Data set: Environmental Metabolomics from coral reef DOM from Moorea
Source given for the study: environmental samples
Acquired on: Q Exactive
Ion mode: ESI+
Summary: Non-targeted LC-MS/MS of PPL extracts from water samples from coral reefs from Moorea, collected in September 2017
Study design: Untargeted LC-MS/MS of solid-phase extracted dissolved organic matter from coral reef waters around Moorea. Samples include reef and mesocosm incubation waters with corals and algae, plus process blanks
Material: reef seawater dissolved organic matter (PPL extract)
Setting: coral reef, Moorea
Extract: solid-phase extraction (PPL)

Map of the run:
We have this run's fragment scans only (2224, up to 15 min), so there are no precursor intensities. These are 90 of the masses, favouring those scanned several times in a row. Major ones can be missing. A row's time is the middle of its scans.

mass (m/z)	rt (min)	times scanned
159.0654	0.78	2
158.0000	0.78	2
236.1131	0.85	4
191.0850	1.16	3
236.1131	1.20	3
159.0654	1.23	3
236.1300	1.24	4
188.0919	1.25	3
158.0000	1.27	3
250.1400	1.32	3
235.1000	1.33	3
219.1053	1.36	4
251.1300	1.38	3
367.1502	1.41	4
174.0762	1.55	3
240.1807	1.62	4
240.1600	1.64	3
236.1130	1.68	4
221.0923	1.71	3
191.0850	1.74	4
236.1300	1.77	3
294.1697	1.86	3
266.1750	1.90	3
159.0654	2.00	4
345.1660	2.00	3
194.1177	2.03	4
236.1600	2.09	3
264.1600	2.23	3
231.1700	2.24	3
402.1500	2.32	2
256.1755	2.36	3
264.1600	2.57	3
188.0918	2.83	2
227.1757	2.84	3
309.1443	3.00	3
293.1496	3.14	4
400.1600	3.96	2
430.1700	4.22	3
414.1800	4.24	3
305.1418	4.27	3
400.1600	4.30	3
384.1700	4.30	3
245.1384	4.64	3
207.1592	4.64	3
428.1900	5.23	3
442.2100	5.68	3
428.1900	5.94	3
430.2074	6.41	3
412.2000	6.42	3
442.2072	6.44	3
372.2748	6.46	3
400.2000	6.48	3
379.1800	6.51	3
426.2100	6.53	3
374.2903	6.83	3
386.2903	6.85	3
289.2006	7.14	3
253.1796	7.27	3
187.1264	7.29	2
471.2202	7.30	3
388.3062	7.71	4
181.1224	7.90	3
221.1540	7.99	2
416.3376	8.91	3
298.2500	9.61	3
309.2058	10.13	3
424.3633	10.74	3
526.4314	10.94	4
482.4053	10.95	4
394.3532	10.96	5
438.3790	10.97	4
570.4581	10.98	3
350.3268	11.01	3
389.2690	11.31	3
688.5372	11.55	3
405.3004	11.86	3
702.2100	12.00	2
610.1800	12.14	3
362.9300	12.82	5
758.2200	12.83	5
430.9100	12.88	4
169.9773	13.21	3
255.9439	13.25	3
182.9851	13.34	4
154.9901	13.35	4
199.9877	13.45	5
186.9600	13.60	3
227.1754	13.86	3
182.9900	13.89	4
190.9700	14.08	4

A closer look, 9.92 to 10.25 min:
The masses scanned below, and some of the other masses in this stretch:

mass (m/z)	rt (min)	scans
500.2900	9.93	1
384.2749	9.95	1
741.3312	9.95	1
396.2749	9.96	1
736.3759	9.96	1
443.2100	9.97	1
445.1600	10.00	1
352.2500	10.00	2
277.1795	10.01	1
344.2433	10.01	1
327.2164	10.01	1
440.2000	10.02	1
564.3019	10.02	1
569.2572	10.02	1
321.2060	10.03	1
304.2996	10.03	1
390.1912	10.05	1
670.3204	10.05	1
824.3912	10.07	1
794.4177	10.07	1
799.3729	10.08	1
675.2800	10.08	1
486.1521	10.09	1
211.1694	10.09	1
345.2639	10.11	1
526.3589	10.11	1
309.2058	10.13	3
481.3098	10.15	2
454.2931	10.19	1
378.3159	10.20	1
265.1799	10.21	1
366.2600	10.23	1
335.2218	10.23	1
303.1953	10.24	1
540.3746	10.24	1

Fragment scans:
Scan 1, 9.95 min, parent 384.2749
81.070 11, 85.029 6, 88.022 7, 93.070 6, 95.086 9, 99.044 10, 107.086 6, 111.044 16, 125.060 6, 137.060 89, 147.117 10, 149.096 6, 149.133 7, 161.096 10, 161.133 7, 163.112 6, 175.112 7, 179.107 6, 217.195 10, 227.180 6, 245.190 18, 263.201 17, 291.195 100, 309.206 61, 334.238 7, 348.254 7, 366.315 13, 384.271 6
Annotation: Assigned ions: 309.206 C18H29O4+, 291.195 C18H27O3+, 137.060 C8H9O2+. Best ion formula, uncertain: C21H38NO5+.

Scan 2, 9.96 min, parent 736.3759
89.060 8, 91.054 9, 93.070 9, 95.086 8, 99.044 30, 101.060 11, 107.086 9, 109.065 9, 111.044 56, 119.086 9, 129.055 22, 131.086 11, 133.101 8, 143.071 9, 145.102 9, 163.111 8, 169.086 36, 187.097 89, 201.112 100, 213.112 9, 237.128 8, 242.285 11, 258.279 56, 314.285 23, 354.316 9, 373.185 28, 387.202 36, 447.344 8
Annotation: Peaks explained: 201.112 C10H17O4+, 187.097 C9H15O4+. Composition C34H58NO16+; not identified further. Likely class: Carboxylic acids and derivatives.

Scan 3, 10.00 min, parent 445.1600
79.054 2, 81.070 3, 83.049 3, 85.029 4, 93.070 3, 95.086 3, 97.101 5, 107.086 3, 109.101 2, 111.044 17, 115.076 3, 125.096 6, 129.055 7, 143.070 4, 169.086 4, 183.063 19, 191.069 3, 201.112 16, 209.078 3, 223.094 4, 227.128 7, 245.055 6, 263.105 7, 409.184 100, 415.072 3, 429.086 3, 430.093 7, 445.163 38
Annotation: C19H31ClNaO8+; most likely C19H31ClO8 as [M+Na]+. No structure assigned.

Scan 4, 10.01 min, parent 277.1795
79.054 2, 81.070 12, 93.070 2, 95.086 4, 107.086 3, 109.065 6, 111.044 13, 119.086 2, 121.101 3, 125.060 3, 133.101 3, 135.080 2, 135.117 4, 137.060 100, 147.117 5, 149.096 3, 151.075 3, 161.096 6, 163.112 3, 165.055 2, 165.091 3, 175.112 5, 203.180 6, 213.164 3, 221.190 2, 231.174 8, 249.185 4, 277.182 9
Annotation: Fragments: 137.060 C8H9O2+, 111.044 C6H7O2+. Composition C17H25O3+; not identified further.

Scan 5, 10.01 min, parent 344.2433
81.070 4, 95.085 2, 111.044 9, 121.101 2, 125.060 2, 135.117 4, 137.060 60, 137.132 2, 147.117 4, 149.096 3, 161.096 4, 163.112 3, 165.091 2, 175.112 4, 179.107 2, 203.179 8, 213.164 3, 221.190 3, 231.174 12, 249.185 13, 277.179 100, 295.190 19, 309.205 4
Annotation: Assigned ions: 295.190 C17H27O4+, 277.179 C17H25O3+, 249.185 C16H25O2+, 137.060 C8H9O2+. Composition C18H34NO5+; not identified further.

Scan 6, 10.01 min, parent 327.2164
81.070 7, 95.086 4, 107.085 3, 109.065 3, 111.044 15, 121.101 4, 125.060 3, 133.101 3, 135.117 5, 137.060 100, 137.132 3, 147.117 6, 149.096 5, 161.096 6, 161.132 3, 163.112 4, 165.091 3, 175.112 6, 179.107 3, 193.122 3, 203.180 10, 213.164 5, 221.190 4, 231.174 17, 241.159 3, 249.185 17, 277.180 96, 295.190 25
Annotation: Assigned product ions: 277.180 C17H25O3+, 137.060 C8H9O2+. C18H31O5+; most likely C18H30O5 as [M+H]+. No structure assigned.
Ranked candidates for C18H30O5 [M+H]+: 11-(2-methoxy-3,4-dimethyl-5-oxofuran-2-yl)undecanoic acid, COC1(CCCCCCCCCCC(=O)O)OC(=O)C(C)=C1C, p=41%; COC(=O)CCCCCCCCCCC1(O)OC(=O)C(C)=C1C, p=11%; none of these, p=48%

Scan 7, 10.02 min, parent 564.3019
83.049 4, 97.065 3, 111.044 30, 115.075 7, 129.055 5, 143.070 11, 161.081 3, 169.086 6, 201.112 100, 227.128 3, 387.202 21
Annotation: Fragments: 387.202 C19H31O8+, 201.112 C10H17O4+, 111.044 C6H7O2+. Composition C26H46NO12+; not identified further. Likely class: Carboxylic acids and derivatives.

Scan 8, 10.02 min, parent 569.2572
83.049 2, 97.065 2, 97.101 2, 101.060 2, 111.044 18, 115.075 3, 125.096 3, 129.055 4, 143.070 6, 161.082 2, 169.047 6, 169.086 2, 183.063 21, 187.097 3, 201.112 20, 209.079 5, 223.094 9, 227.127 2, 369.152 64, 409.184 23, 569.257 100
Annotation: Assigned product ions: 409.184 C19H30NaO8+, 369.152 C16H26NaO8+. C26H42NaO12+; most likely C26H42O12 as [M+Na]+. No structure assigned. Likely class: Carboxylic acids and derivatives.

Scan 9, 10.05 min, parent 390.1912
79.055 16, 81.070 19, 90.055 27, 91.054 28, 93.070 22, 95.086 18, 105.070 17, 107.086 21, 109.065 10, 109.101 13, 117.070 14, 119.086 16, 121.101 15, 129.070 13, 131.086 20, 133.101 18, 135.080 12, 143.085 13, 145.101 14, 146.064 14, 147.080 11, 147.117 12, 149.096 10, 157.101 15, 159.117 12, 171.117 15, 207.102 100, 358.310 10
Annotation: Assigned ions: 207.102 C12H15O3+, 91.054 C7H7+. Composition C21H28NO6+; not identified further.

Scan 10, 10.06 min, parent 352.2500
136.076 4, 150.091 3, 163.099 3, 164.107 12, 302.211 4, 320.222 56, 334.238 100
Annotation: Peaks explained: 334.238 C20H32NO3+, 320.222 C19H30NO3+, 302.211 C19H28NO2+, 164.107 C10H14NO+. Best ion formula, uncertain: C20H34NO4+.

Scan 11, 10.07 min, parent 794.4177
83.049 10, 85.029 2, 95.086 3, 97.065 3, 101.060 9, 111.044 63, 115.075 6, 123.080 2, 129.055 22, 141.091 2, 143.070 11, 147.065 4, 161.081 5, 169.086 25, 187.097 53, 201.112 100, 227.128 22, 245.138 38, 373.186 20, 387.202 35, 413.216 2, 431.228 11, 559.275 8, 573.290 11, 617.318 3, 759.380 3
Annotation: Fragments: 245.138 C12H21O5+, 201.112 C10H17O4+, 187.097 C9H15O4+, 111.044 C6H7O2+. C37H64NO17+; most likely C37H60O17 as [M+NH4]+. No structure assigned.

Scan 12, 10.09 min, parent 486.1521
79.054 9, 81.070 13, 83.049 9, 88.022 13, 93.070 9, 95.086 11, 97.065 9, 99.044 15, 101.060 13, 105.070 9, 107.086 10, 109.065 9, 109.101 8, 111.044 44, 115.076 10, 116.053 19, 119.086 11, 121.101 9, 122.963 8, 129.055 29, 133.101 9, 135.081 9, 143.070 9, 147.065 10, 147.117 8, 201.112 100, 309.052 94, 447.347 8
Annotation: Small ions: 129.055 C6H9O3+, 111.044 C6H7O2+, 101.060 C5H9O2+, 99.044 C5H7O2+, 81.070 C6H9+. Ranked ion formulas (unconfirmed): C24H28N3O4S2+ 0.40. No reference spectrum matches.

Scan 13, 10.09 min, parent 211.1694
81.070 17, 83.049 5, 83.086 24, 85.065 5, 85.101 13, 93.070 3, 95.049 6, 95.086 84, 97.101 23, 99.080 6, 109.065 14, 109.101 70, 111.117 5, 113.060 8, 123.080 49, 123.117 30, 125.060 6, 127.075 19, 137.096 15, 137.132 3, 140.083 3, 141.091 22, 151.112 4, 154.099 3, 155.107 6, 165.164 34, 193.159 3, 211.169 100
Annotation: Peaks explained: 165.164 C12H21+, 123.117 C9H15+, 123.080 C8H11O+, 109.101 C8H13+, 95.086 C7H11+, 83.086 C6H11+. C13H23O2+; most likely C13H22O2 as [M+H]+. No structure assigned.

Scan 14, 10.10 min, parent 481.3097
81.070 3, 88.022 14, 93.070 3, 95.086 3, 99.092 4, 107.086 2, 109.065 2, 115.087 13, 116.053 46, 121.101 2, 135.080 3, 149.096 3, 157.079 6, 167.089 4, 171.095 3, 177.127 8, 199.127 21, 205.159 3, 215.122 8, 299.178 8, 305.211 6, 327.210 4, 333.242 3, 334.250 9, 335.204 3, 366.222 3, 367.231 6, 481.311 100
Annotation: Ranked ion formulas (unconfirmed): C26H45N2O4S+ 0.70. The first would be C26H44N2O4S as [M+H]+. Assuming C26H45N2O4S+: peaks explained: 215.122 C10H19N2OS+, 199.127 C10H19N2S+, 177.127 C12H17O+, 116.053 C5H10NS+, 115.087 C5H11N2O+, 88.022 C3H6NS+. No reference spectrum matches.

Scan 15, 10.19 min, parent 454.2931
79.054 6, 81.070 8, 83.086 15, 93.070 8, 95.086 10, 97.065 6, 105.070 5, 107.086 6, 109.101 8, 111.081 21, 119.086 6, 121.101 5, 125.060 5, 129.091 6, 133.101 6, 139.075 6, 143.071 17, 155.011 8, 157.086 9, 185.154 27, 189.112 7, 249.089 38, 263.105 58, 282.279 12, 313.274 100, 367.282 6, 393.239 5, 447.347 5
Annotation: Fragment formulas: 313.274 C19H37O3+, 249.089 C10H18O5P+, 185.154 C11H21O2+. Fragments are those of a lysophosphatidylethanolamine. Mass fits LPE 16:0, C21H44NO7P, as [M+H]+.

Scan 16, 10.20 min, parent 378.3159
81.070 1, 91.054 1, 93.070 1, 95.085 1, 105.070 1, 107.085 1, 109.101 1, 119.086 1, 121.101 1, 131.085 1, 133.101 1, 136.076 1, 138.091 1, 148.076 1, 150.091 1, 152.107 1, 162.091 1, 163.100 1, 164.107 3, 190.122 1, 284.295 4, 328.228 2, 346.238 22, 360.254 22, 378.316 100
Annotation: Small ions: 164.107 C10H14NO+, 150.091 C9H12NO+. No formula scored well. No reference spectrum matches.

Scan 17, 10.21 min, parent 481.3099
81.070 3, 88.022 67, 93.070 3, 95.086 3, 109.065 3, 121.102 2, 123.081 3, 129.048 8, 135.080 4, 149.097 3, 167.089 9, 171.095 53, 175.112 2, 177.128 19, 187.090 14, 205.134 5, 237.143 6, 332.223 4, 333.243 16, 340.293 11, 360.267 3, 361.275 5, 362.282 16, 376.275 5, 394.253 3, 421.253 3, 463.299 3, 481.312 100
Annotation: Ranked ion formulas (unconfirmed): C26H45N2O4S+ 0.62. The first would be C26H44N2O4S as [M+H]+. Assuming C26H45N2O4S+: fragment formulas: 333.243 C21H33O3+, 177.128 C12H17O+, 171.095 C8H15N2S+, 88.022 C3H6NS+. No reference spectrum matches.

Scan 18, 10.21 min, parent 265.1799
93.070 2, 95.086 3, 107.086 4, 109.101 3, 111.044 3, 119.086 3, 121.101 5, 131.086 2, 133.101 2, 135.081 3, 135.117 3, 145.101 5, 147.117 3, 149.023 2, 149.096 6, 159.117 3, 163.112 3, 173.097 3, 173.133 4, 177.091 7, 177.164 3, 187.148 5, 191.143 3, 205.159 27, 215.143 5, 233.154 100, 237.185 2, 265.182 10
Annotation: Assigned ions: 233.154 C15H21O2+, 215.143 C15H19O+, 205.159 C14H21O+, 187.148 C14H19+, 177.091 C11H13O2+, 149.096 C10H13O+. C16H25O3+; most likely C16H24O3 as [M+H]+. No structure assigned.

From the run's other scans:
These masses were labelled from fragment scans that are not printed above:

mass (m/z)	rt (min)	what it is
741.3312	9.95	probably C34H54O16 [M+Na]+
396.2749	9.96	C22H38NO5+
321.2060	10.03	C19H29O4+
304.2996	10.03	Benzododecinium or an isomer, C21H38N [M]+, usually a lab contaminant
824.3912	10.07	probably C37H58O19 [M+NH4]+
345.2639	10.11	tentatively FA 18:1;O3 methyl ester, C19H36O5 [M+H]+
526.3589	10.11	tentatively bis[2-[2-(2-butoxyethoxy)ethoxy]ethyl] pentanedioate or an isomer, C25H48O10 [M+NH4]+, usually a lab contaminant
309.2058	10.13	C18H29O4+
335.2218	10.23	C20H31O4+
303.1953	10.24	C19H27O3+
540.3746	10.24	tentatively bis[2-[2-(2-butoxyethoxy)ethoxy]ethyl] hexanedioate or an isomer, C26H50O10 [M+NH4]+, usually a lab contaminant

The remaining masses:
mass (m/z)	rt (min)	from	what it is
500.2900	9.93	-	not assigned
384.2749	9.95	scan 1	tentatively C21H38NO5+
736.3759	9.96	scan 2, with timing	probably [M+NH4]+ of the molecule that gives 741.3312 (C34H54O16)
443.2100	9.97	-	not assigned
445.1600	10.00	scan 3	probably C19H31ClO8 [M+Na]+
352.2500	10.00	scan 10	tentatively C20H34NO4+
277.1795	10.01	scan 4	C17H25O3+
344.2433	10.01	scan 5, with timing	probably [M+NH4]+ of the molecule that gives 327.2164 (C18H30O5)
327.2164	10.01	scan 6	probably C18H30O5 [M+H]+
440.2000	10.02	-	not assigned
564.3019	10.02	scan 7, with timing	probably [M+NH4]+ of the molecule that gives 569.2572 (C26H42O12)
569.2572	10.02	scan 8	probably C26H42O12 [M+Na]+
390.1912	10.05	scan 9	C21H28NO6+
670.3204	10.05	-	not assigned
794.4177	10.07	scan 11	probably C37H60O17 [M+NH4]+
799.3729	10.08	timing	probably [M+Na]+ of the molecule that gives 794.4177 (C37H60O17)
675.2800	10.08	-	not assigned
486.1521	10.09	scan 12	not assigned
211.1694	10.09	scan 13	probably C13H22O2 [M+H]+
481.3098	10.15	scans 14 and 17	not assigned
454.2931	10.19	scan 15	LPE 16:0, C21H44NO7P [M+H]+
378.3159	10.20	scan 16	not assigned
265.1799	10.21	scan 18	probably C16H24O3 [M+H]+
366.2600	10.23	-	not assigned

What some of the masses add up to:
- At 9.95 min, 2 masses probably come from one molecule, C34H54O16: 741.3312 [M+Na]+ and 736.3759 [M+NH4]+.
- At 10.01 min, 2 masses probably come from one molecule, C18H30O5: 327.2164 [M+H]+ and 344.2433 [M+NH4]+.
- At 10.02 min, 2 masses probably come from one molecule, C26H42O12: 569.2572 [M+Na]+ and 564.3019 [M+NH4]+.
- At 10.07 min, 2 masses probably come from one molecule, C37H60O17: 794.4177 [M+NH4]+ and 799.3729 [M+Na]+.